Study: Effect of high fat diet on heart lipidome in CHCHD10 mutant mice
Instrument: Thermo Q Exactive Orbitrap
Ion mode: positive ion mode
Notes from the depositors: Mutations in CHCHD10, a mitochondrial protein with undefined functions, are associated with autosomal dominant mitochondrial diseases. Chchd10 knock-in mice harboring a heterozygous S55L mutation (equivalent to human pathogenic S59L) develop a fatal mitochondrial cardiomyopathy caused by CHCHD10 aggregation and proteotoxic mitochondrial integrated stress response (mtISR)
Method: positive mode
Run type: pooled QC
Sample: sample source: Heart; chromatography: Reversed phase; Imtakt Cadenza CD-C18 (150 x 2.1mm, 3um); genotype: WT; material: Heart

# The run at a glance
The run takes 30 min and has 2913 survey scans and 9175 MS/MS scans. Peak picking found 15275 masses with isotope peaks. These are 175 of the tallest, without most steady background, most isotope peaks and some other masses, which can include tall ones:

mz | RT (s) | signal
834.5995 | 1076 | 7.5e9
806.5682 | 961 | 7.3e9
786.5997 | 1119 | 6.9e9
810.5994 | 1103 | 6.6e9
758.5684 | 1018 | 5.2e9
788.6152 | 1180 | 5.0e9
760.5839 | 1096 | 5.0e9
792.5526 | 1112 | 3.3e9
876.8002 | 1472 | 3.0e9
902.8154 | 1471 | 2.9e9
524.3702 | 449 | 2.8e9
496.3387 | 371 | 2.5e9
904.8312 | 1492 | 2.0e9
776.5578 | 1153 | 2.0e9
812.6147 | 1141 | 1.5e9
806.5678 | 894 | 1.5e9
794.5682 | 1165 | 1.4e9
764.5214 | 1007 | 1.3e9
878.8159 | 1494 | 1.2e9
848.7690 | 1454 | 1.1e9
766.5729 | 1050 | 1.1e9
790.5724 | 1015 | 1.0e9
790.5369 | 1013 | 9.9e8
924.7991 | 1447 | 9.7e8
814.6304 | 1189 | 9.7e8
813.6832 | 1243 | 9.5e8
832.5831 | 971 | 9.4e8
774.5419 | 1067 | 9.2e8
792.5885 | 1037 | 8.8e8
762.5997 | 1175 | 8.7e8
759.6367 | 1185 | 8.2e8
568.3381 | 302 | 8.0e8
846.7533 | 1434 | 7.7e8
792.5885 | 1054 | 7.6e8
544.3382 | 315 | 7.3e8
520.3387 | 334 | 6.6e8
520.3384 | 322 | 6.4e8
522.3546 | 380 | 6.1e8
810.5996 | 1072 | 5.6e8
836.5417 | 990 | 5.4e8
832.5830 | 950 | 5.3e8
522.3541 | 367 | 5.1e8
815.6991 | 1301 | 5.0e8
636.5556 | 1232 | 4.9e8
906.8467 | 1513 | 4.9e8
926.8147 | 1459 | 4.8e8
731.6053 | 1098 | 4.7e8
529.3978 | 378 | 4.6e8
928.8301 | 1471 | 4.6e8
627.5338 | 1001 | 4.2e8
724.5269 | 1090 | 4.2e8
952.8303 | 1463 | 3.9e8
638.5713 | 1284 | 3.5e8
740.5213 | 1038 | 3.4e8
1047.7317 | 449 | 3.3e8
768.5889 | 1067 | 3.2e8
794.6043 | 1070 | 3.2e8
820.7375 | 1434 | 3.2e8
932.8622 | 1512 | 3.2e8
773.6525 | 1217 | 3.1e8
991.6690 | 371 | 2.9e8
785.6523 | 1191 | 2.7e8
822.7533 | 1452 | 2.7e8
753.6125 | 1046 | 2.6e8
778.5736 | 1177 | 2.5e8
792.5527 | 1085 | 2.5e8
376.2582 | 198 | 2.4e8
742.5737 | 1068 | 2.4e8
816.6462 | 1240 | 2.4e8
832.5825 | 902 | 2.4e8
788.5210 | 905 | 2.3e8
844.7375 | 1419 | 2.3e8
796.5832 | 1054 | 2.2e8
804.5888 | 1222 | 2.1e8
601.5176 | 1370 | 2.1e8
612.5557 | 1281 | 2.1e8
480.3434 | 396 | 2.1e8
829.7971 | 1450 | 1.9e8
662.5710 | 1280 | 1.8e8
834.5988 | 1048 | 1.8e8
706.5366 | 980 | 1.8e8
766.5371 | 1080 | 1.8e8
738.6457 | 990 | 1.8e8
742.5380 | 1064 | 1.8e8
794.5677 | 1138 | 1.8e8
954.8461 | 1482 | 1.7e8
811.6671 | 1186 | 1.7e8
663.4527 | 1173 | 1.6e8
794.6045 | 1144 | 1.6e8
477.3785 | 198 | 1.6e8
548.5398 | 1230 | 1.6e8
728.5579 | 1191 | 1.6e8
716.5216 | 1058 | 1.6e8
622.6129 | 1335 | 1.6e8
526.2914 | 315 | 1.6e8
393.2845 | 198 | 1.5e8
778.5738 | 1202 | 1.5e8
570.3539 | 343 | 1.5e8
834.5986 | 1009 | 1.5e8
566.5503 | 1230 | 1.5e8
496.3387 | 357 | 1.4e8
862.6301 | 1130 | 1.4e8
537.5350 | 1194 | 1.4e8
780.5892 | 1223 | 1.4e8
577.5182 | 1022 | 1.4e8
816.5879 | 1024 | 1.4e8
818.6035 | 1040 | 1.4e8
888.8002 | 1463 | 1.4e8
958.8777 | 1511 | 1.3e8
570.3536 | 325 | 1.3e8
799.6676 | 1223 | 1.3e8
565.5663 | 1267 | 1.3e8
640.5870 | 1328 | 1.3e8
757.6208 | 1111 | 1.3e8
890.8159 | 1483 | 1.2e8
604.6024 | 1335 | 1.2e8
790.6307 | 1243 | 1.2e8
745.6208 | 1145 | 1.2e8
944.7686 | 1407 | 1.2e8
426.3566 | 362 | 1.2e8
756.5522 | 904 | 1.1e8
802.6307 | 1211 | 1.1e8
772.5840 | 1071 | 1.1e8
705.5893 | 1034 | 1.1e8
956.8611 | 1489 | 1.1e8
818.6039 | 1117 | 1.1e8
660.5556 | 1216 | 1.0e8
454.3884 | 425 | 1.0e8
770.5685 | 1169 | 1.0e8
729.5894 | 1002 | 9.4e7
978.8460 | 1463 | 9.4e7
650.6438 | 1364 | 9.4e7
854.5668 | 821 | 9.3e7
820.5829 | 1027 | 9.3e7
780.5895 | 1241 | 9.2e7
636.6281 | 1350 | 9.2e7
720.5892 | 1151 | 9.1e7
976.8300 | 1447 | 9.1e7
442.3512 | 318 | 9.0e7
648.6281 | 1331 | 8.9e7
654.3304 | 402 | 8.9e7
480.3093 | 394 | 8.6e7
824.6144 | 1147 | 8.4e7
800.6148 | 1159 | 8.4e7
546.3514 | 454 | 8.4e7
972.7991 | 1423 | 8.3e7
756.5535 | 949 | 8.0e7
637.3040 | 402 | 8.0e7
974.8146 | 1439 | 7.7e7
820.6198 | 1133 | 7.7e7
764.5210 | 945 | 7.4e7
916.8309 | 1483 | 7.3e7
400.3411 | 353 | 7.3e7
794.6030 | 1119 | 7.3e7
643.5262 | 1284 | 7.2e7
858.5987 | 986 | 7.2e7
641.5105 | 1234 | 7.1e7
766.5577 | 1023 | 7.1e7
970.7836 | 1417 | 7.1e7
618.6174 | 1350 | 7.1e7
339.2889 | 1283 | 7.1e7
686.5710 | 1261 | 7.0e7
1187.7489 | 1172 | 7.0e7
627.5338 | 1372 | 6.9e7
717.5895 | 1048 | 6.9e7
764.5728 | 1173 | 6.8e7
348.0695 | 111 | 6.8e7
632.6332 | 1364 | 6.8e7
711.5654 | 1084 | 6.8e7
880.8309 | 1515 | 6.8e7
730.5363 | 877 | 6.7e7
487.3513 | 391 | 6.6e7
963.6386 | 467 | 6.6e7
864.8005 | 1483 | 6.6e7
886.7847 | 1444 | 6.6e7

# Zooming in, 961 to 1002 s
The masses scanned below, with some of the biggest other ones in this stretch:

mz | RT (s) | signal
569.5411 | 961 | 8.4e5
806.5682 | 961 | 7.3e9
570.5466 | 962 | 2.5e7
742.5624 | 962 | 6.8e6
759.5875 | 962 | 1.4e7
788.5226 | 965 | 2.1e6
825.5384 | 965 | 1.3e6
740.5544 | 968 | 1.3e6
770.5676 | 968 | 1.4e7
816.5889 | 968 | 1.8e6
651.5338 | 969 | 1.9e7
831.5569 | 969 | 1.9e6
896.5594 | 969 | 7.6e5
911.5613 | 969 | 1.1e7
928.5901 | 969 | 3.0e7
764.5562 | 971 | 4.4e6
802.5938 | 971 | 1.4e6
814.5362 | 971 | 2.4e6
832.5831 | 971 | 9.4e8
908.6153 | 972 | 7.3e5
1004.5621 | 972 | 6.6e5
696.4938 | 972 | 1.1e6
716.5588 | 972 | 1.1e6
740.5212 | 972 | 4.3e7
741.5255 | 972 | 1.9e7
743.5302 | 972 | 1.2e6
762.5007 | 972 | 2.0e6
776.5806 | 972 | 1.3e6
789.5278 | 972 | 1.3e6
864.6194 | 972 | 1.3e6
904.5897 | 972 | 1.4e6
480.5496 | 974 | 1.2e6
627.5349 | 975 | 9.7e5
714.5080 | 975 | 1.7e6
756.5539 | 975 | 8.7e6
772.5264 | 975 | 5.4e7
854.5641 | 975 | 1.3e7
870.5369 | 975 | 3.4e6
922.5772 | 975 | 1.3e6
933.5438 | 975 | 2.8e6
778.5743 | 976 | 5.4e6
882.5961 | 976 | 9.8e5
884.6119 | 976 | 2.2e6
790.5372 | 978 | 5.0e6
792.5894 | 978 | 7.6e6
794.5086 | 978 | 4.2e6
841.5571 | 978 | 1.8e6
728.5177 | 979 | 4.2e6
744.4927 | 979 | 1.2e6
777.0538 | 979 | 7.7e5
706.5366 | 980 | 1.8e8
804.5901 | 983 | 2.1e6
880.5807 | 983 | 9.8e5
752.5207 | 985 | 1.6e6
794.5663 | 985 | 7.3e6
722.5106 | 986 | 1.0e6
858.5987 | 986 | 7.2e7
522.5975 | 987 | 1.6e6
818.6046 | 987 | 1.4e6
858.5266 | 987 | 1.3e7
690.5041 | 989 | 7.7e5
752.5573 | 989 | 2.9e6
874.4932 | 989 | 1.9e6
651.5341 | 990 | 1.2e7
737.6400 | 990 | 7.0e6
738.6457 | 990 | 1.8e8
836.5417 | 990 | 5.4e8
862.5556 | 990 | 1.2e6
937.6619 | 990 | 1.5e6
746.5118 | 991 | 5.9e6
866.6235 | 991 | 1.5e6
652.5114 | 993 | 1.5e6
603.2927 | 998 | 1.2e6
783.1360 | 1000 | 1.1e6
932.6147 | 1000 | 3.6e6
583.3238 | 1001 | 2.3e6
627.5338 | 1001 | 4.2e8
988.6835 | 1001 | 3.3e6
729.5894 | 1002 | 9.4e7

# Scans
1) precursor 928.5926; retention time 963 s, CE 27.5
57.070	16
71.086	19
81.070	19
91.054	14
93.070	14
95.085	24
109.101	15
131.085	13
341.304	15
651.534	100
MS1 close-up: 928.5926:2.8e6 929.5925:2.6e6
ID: Lipid: PI 40:6 (C49H83O13P, [M+NH4]+).
Fragment ions: 341.304 C21H41O3+; 131.085 C10H11+; 109.101 C8H13+; 95.085 C7H11+; 93.070 C7H9+; 91.054 C7H7+; 81.070 C6H9+; 71.086 C5H11+; 57.070 C4H9+

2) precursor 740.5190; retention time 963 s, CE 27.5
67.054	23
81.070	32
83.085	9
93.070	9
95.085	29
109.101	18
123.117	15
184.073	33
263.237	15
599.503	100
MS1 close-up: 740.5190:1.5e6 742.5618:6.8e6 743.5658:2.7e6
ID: Composition C41H75NO8P+; not identified further. (p = 1.00).
Fragment ions: 599.503 C39H67O4+; 263.237 C18H31O+; 123.117 C9H15+; 109.101 C8H13+; 95.085 C7H11+; 93.070 C7H9+; 83.085 C6H11+; 81.070 C6H9+; 67.054 C5H7+

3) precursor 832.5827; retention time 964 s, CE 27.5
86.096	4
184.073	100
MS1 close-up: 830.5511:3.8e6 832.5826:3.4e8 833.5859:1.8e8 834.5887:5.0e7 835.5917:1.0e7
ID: C48H83NO8P+; most likely C48H82NO8P as [M+H]+. No structure assigned. (p = 0.99).
Fragment ions: 86.096 C5H12N+

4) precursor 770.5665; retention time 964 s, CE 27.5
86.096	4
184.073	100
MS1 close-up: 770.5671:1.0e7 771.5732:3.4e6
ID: Composition C43H81NO8P+; not identified further. (p = 0.99)

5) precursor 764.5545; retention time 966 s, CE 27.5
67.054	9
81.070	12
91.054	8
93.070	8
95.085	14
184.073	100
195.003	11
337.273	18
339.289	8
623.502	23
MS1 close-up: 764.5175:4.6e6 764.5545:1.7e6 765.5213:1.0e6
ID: C44H79NO7P+; most likely C44H78NO7P as [M+H]+. No structure assigned. (p = 0.91).
Fragment ions: 339.289 C21H39O3+; 337.273 C21H37O3+; 95.085 C7H11+; 93.070 C7H9+; 91.054 C7H7+; 81.070 C6H9+; 67.054 C5H7+

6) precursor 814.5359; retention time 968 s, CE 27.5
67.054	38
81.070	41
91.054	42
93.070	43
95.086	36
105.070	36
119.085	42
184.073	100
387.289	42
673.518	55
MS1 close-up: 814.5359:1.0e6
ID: Composition C47H77NO8P+; not identified further. (p = 0.98).
Fragment ions: 673.518 C45H69O4+; 387.289 C25H39O3+; 119.085 C9H11+; 105.070 C8H9+; 95.086 C7H11+; 93.070 C7H9+; 91.054 C7H7+; 81.070 C6H9+; 67.054 C5H7+

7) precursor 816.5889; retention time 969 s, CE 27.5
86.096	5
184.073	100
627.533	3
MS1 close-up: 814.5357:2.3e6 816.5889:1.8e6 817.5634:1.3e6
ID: ether phosphatidylcholine; PC O-40:8; C48H82NO7P; [M+H]+.
Fragment ions: 86.096 C5H12N+

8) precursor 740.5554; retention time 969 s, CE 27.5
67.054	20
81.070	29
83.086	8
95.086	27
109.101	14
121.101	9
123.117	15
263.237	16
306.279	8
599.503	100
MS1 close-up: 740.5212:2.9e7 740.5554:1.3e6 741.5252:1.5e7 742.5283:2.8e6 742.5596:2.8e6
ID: Tentative composition C42H79NO7P+. This scan alone may not settle the call. (p = 0.81) The spectrum may be mixed.
Fragment ions: 599.503 C39H67O4+; 306.279 C20H36NO+; 263.237 C18H31O+; 123.117 C9H15+; 121.101 C9H13+; 109.101 C8H13+; 95.086 C7H11+; 83.086 C6H11+; 81.070 C6H9+; 67.054 C5H7+

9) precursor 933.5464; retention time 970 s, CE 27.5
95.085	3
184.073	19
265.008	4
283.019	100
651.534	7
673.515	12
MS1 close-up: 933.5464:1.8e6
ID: Lipid PI 40:6 (C49H83O13P, [M+Na]+); chains and positions are not fixed. (p = 0.96).
Fragment ions: 283.019 C6H13NaO9P+; 265.008 C6H11NaO8P+

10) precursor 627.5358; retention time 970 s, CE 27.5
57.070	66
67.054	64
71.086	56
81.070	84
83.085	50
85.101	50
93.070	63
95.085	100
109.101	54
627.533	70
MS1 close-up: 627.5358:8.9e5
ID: C41H71O4+; most likely C41H72O5 as [M+H-H2O]+. No structure assigned. (p = 0.85).
Fragment ions: 627.533 C41H71O4+ precursor; 109.101 C8H13+; 95.085 C7H11+; 93.070 C7H9+; 85.101 C6H13+; 83.085 C6H11+; 81.070 C6H9+; 71.086 C5H11+; 67.054 C5H7+; 57.070 C4H9+

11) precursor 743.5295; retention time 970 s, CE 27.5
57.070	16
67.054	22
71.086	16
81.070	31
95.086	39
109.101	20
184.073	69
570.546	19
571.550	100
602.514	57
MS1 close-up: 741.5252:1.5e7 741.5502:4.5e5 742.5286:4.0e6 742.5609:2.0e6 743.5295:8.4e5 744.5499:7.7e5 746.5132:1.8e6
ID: Small ions: 109.101 C8H13+, 95.086 C7H11+, 81.070 C6H9+, 71.086 C5H11+, 67.054 C5H7+, 57.070 C4H9+. No confident formula. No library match.

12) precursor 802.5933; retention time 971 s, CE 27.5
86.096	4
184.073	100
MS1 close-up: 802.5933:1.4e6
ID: Lipid PC 36:2;O (C44H84NO9P, [M+H]+); chains and positions are not fixed. (p = 0.92).
Fragment ions: 86.096 C5H12N+

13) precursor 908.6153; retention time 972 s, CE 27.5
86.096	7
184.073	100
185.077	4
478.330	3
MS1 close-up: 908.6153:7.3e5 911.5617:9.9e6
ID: [M+H]+ of PC 46:11, C54H86NO8P (rule-based lipid annotation).
Fragment ions: 86.096 C5H12N+

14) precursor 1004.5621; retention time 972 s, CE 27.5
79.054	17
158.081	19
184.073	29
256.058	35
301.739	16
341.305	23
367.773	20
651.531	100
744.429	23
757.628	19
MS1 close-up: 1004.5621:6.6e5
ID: Small ions: 158.081 C7H12NO3+, 79.054 C6H7+. No confident formula. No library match.

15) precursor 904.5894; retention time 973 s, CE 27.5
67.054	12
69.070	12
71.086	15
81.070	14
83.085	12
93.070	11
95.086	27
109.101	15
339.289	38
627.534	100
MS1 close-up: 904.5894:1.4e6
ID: Fragments are those of a phosphatidylinositol. Mass fits PI 38:4, C47H83O13P, as [M+NH4]+.
Fragment ions: 627.534 C41H71O4+; 339.289 C21H39O3+; 109.101 C8H13+; 95.086 C7H11+; 93.070 C7H9+; 83.085 C6H11+; 81.070 C6H9+; 71.086 C5H11+; 69.070 C5H9+; 67.054 C5H7+

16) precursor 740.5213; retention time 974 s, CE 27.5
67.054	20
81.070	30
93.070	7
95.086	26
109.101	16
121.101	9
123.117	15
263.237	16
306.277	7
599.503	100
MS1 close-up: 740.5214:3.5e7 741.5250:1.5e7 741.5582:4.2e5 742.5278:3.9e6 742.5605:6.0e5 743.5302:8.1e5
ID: Composition C41H75NO8P+; not identified further. (p = 1.00). Likely class: Glycerophospholipids.
Fragment ions: 599.503 C39H67O4+; 263.237 C18H31O+; 123.117 C9H15+; 121.101 C9H13+; 109.101 C8H13+; 95.086 C7H11+; 93.070 C7H9+; 81.070 C6H9+; 67.054 C5H7+

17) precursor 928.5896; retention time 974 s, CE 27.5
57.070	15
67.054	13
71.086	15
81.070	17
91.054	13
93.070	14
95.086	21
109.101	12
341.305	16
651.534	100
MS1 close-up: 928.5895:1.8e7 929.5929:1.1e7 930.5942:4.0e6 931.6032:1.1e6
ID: phosphatidylinositol; PI 40:6; C49H83O13P; [M+NH4]+. Only the total of carbons and double bonds is known.
Fragment ions: 341.305 C21H41O3+; 109.101 C8H13+; 95.086 C7H11+; 93.070 C7H9+; 91.054 C7H7+; 81.070 C6H9+; 71.086 C5H11+; 67.054 C5H7+; 57.070 C4H9+

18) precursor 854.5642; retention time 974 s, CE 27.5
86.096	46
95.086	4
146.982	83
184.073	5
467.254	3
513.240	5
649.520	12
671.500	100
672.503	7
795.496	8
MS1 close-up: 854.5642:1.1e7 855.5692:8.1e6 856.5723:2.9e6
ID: C48H82NNaO8P+; most likely C48H82NO8P as [M+Na]+. No structure assigned. (p = 0.94). Likely class: Glycerophospholipids.
Fragment ions: 795.496 C45H73NaO8P+ (loss of C3H9N); 649.520 C43H69O4+; 146.982 C2H5NaO4P+; 86.096 C5H12N+

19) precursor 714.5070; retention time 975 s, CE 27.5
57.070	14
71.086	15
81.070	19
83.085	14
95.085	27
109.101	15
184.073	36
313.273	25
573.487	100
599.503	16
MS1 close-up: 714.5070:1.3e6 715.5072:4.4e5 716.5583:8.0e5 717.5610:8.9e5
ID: Composition C39H73NO8P+; not identified further. (p = 0.99).
Fragment ions: 573.487 C37H65O4+; 313.273 C19H37O3+; 109.101 C8H13+; 95.085 C7H11+; 83.085 C6H11+; 81.070 C6H9+; 71.086 C5H11+; 57.070 C4H9+

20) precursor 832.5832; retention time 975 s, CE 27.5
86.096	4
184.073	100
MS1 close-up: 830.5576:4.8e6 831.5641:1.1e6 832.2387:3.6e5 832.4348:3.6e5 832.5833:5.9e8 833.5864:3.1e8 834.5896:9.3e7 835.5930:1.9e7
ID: C48H83NO8P+; most likely C48H82NO8P as [M+H]+. No structure assigned. (p = 0.99).
Fragment ions: 86.096 C5H12N+

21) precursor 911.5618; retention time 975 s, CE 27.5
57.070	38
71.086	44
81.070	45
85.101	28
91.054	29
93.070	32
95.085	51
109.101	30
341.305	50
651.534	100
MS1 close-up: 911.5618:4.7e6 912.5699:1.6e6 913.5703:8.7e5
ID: This mass peaks at the same time as that of scan 1, and together they fit one molecule, C49H83O13P, as [M+NH4]+ there and [M+H]+ here. Lipid PI 40:6 (C49H83O13P, [M+H]+); chains and positions are not fixed. (p = 0.95).
Fragment ions: 341.305 C21H41O3+; 109.101 C8H13+; 95.085 C7H11+; 93.070 C7H9+; 91.054 C7H7+; 85.101 C6H13+; 81.070 C6H9+; 71.086 C5H11+; 57.070 C4H9+

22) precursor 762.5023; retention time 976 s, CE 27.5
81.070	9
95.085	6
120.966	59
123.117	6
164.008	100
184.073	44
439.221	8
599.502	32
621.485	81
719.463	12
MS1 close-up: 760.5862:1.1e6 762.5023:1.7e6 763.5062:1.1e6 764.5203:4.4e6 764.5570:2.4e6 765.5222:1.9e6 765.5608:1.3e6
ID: Composition C41H74NNaO8P+; not identified further. (p = 0.94).
Fragment ions: 719.463 C39H69NaO8P+ (loss of C2H5N); 439.221 C21H37NaO6P+; 164.008 C2H8NNaO4P+; 123.117 C9H15+; 95.085 C7H11+; 81.070 C6H9+

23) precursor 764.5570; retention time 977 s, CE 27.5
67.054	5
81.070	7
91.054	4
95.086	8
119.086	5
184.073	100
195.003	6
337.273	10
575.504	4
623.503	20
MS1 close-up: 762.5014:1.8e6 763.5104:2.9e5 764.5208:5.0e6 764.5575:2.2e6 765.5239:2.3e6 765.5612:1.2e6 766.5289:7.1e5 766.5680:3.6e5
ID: C44H79NO7P+; most likely C44H78NO7P as [M+H]+. No structure assigned. (p = 0.92).
Fragment ions: 575.504 C37H67O4+; 337.273 C21H37O3+; 119.086 C9H11+; 95.086 C7H11+; 91.054 C7H7+; 81.070 C6H9+; 67.054 C5H7+

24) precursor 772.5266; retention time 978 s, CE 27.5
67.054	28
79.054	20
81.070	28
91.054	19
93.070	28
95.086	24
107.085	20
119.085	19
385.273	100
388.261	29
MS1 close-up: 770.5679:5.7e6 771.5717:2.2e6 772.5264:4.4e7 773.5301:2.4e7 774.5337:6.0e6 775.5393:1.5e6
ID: C45H74NO7P, [M+H]+: PE O-40:9 or an isomer (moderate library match).
Fragment ions: 388.261 C20H39NO4P+; 385.273 C25H37O3+; 119.085 C9H11+; 107.085 C8H11+; 95.086 C7H11+; 93.070 C7H9+; 91.054 C7H7+; 81.070 C6H9+; 79.054 C6H7+

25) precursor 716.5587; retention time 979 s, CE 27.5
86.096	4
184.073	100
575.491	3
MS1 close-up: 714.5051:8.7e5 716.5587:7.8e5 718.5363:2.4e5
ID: ether phosphatidylcholine; PC O-32:2; C40H78NO7P; [M+H]+.

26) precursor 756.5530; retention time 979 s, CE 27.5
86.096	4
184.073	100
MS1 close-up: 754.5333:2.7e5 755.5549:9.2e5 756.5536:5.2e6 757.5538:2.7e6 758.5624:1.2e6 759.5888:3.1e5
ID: Lipid: PC 34:3 (C42H78NO8P, [M+H]+).

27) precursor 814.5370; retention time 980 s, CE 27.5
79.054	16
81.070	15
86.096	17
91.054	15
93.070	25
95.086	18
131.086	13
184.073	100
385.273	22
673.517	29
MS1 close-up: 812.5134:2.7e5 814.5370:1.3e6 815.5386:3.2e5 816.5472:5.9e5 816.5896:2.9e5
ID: Composition C45H78NNaO8P+; not identified further. This ion alone may not settle the call. (p = 0.94).
Fragment ions: 385.273 C25H37O3+; 131.086 C10H11+; 95.086 C7H11+; 93.070 C7H9+; 91.054 C7H7+; 86.096 C5H12N+; 81.070 C6H9+; 79.054 C6H7+

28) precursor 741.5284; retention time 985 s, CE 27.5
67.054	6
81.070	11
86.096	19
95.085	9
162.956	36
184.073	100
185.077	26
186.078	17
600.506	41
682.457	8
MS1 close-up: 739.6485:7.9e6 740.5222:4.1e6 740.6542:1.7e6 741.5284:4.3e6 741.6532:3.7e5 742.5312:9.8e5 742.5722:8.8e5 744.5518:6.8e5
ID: Tentative composition C41H75NO8P+. The selected precursor is its M+1 isotope peak. (p = 0.78)

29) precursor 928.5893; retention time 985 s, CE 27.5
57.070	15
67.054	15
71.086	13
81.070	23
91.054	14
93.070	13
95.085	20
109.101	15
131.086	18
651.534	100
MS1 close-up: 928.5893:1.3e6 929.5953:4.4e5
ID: PI 40:6, C49H83O13P, [M+NH4]+; phosphatidylinositol by its class-specific fragments. Only the total of carbons and double bonds is known.
Fragment ions: 131.086 C10H11+; 109.101 C8H13+; 95.085 C7H11+; 93.070 C7H9+; 91.054 C7H7+; 81.070 C6H9+; 71.086 C5H11+; 67.054 C5H7+; 57.070 C4H9+

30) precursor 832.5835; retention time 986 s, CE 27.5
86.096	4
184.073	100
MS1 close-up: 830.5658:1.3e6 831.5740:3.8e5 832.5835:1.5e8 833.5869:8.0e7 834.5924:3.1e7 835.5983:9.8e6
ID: C48H83NO8P+; most likely C48H82NO8P as [M+H]+. No structure assigned. (p = 1.00) Likely class: Glycerophospholipids.

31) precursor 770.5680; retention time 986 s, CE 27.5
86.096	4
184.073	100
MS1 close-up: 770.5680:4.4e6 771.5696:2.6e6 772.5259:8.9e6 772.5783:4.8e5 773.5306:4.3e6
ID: Composition C43H81NO8P+; not identified further. (p = 0.99)

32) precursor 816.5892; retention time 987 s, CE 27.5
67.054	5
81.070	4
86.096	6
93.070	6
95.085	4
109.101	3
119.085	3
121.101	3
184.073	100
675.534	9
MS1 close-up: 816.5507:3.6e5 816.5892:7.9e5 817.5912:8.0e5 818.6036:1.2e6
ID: Lipid: PC O-40:8 (C48H82NO7P, [M+H]+). Sum composition; the individual chains are not resolved.
Fragment ions: 93.070 C7H9+; 86.096 C5H12N+; 81.070 C6H9+; 67.054 C5H7+

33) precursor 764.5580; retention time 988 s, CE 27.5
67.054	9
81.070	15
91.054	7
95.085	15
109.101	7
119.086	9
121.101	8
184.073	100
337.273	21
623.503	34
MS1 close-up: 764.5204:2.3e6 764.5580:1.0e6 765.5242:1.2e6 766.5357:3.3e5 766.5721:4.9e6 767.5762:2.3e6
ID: C44H79NO7P+; most likely C44H78NO7P as [M+H]+. No structure assigned. (p = 0.91).
Fragment ions: 337.273 C21H37O3+; 121.101 C9H13+; 119.086 C9H11+; 109.101 C8H13+; 95.085 C7H11+; 91.054 C7H7+; 81.070 C6H9+; 67.054 C5H7+

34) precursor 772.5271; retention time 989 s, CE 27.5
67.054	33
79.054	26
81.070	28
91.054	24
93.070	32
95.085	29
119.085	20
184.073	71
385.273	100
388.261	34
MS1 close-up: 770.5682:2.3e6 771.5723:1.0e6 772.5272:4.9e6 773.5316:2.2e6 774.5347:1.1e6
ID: Composition C45H75NO7P+; not identified further. (p = 0.99).
Fragment ions: 388.261 C20H39NO4P+; 385.273 C25H37O3+; 119.085 C9H11+; 95.085 C7H11+; 93.070 C7H9+; 91.054 C7H7+; 81.070 C6H9+; 79.054 C6H7+; 67.054 C5H7+

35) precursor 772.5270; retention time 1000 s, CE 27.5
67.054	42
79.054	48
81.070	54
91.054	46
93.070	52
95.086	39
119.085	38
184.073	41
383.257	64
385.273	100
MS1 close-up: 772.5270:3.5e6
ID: Composition C45H75NO7P+; not identified further. (p = 0.99).
Fragment ions: 385.273 C25H37O3+; 383.257 C25H35O3+; 119.085 C9H11+; 95.086 C7H11+; 93.070 C7H9+; 91.054 C7H7+; 81.070 C6H9+; 79.054 C6H7+; 67.054 C5H7+

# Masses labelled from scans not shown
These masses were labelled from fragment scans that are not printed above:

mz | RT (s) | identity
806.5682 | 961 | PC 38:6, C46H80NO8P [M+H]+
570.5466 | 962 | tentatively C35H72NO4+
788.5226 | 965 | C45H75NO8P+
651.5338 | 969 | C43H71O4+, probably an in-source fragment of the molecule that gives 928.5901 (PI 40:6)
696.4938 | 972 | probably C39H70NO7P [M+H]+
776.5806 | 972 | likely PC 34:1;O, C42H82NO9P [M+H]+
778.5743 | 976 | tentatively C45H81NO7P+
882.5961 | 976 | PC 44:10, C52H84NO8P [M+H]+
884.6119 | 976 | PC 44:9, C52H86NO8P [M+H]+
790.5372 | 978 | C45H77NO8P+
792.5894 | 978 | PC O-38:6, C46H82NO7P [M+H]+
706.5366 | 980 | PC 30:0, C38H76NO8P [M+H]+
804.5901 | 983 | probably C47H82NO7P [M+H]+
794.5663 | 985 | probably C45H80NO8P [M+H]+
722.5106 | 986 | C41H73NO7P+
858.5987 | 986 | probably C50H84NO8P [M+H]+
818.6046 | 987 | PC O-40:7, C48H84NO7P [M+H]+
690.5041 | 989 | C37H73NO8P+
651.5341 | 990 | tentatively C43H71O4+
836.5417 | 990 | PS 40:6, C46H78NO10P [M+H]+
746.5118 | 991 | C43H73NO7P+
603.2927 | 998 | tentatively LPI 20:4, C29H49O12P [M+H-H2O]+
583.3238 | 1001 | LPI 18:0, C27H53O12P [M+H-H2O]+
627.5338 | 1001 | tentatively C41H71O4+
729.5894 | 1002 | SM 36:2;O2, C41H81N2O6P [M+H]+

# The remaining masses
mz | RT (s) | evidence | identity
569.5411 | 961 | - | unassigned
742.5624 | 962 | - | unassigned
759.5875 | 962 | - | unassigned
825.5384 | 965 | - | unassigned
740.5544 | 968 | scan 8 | tentatively C42H79NO7P+ (the spectrum may be mixed)
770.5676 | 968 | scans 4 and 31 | C43H81NO8P+
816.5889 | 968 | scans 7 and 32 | PC O-40:8, C48H82NO7P [M+H]+
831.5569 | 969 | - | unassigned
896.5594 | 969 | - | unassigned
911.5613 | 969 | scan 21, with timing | probably [M+H]+ of the molecule that gives 928.5901 (PI 40:6)
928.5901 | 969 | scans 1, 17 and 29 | PI 40:6, C49H83O13P [M+NH4]+
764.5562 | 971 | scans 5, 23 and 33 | probably C44H78NO7P [M+H]+
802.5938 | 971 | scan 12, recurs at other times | PC 36:2;O, C44H84NO9P [M+H]+ (perhaps background, or a peak's tail)
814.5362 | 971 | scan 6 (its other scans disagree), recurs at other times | C47H77NO8P+ (perhaps background, or a peak's tail)
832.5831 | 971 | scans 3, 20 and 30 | probably C48H82NO8P [M+H]+
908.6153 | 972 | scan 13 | PC 46:11, C54H86NO8P [M+H]+
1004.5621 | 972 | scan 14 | unassigned
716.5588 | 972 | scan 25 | PC O-32:2, C40H78NO7P [M+H]+
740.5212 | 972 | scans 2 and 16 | C41H75NO8P+
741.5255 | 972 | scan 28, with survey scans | probably an isotope peak of 740.5212
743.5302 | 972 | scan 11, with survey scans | probably an isotope peak of 740.5212
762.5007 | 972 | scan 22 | C41H74NNaO8P+
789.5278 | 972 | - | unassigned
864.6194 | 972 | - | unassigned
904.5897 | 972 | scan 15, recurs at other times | PI 38:4, C47H83O13P [M+NH4]+ (perhaps background, or a peak's tail)
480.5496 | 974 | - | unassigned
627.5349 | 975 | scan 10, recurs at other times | probably C41H72O5 [M+H-H2O]+ (perhaps background, or a peak's tail)
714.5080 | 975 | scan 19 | C39H73NO8P+
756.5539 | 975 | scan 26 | PC 34:3, C42H78NO8P [M+H]+
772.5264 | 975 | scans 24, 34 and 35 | tentatively PE O-40:9 or an isomer, C45H74NO7P [M+H]+
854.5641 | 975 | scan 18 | probably C48H82NO8P [M+Na]+
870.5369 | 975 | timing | probably [M+K]+ of the molecule that gives 854.5641 (C48H82NO8P)
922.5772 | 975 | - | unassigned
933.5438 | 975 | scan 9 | PI 40:6, C49H83O13P [M+Na]+
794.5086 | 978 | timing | probably [M+K]+ of the molecule that gives 756.5539 (PC 34:3)
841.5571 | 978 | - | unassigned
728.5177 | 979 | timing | probably [M+Na]+ of the molecule that gives 706.5366 (PC 30:0)
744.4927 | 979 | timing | probably [M+K]+ of the molecule that gives 706.5366 (PC 30:0)
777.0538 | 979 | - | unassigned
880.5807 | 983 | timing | probably [M+Na]+ of the molecule that gives 858.5987 (C50H84NO8P)
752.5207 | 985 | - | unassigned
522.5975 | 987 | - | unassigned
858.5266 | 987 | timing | probably [M+Na]+ of the molecule that gives 836.5417 (PS 40:6)
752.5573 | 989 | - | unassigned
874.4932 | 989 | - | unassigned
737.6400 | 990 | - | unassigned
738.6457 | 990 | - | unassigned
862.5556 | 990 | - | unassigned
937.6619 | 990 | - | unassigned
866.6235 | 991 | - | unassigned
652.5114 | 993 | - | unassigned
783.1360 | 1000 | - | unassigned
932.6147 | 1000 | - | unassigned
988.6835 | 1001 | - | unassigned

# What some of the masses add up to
- At 969 s, 3 masses probably come from one molecule, PI 40:6 (C49H83O13P): 928.5901 [M+NH4]+, 911.5613 [M+H]+ and 651.5338 fragment.
- At 975 s, 2 masses probably come from one molecule, PC 34:3 (C42H78NO8P): 756.5539 [M+H]+ and 794.5086 [M+K]+.
- At 975 s, 2 masses probably come from one molecule, C48H82NO8P: 854.5641 [M+Na]+ and 870.5369 [M+K]+.
- At 980 s, 3 masses probably come from one molecule, PC 30:0 (C38H76NO8P): 706.5366 [M+H]+, 728.5177 [M+Na]+ and 744.4927 [M+K]+.
- At 986 s, 2 masses probably come from one molecule, C50H84NO8P: 858.5987 [M+H]+ and 880.5807 [M+Na]+.
- At 990 s, 2 masses probably come from one molecule, PS 40:6 (C46H78NO10P): 836.5417 [M+H]+ and 858.5266 [M+Na]+.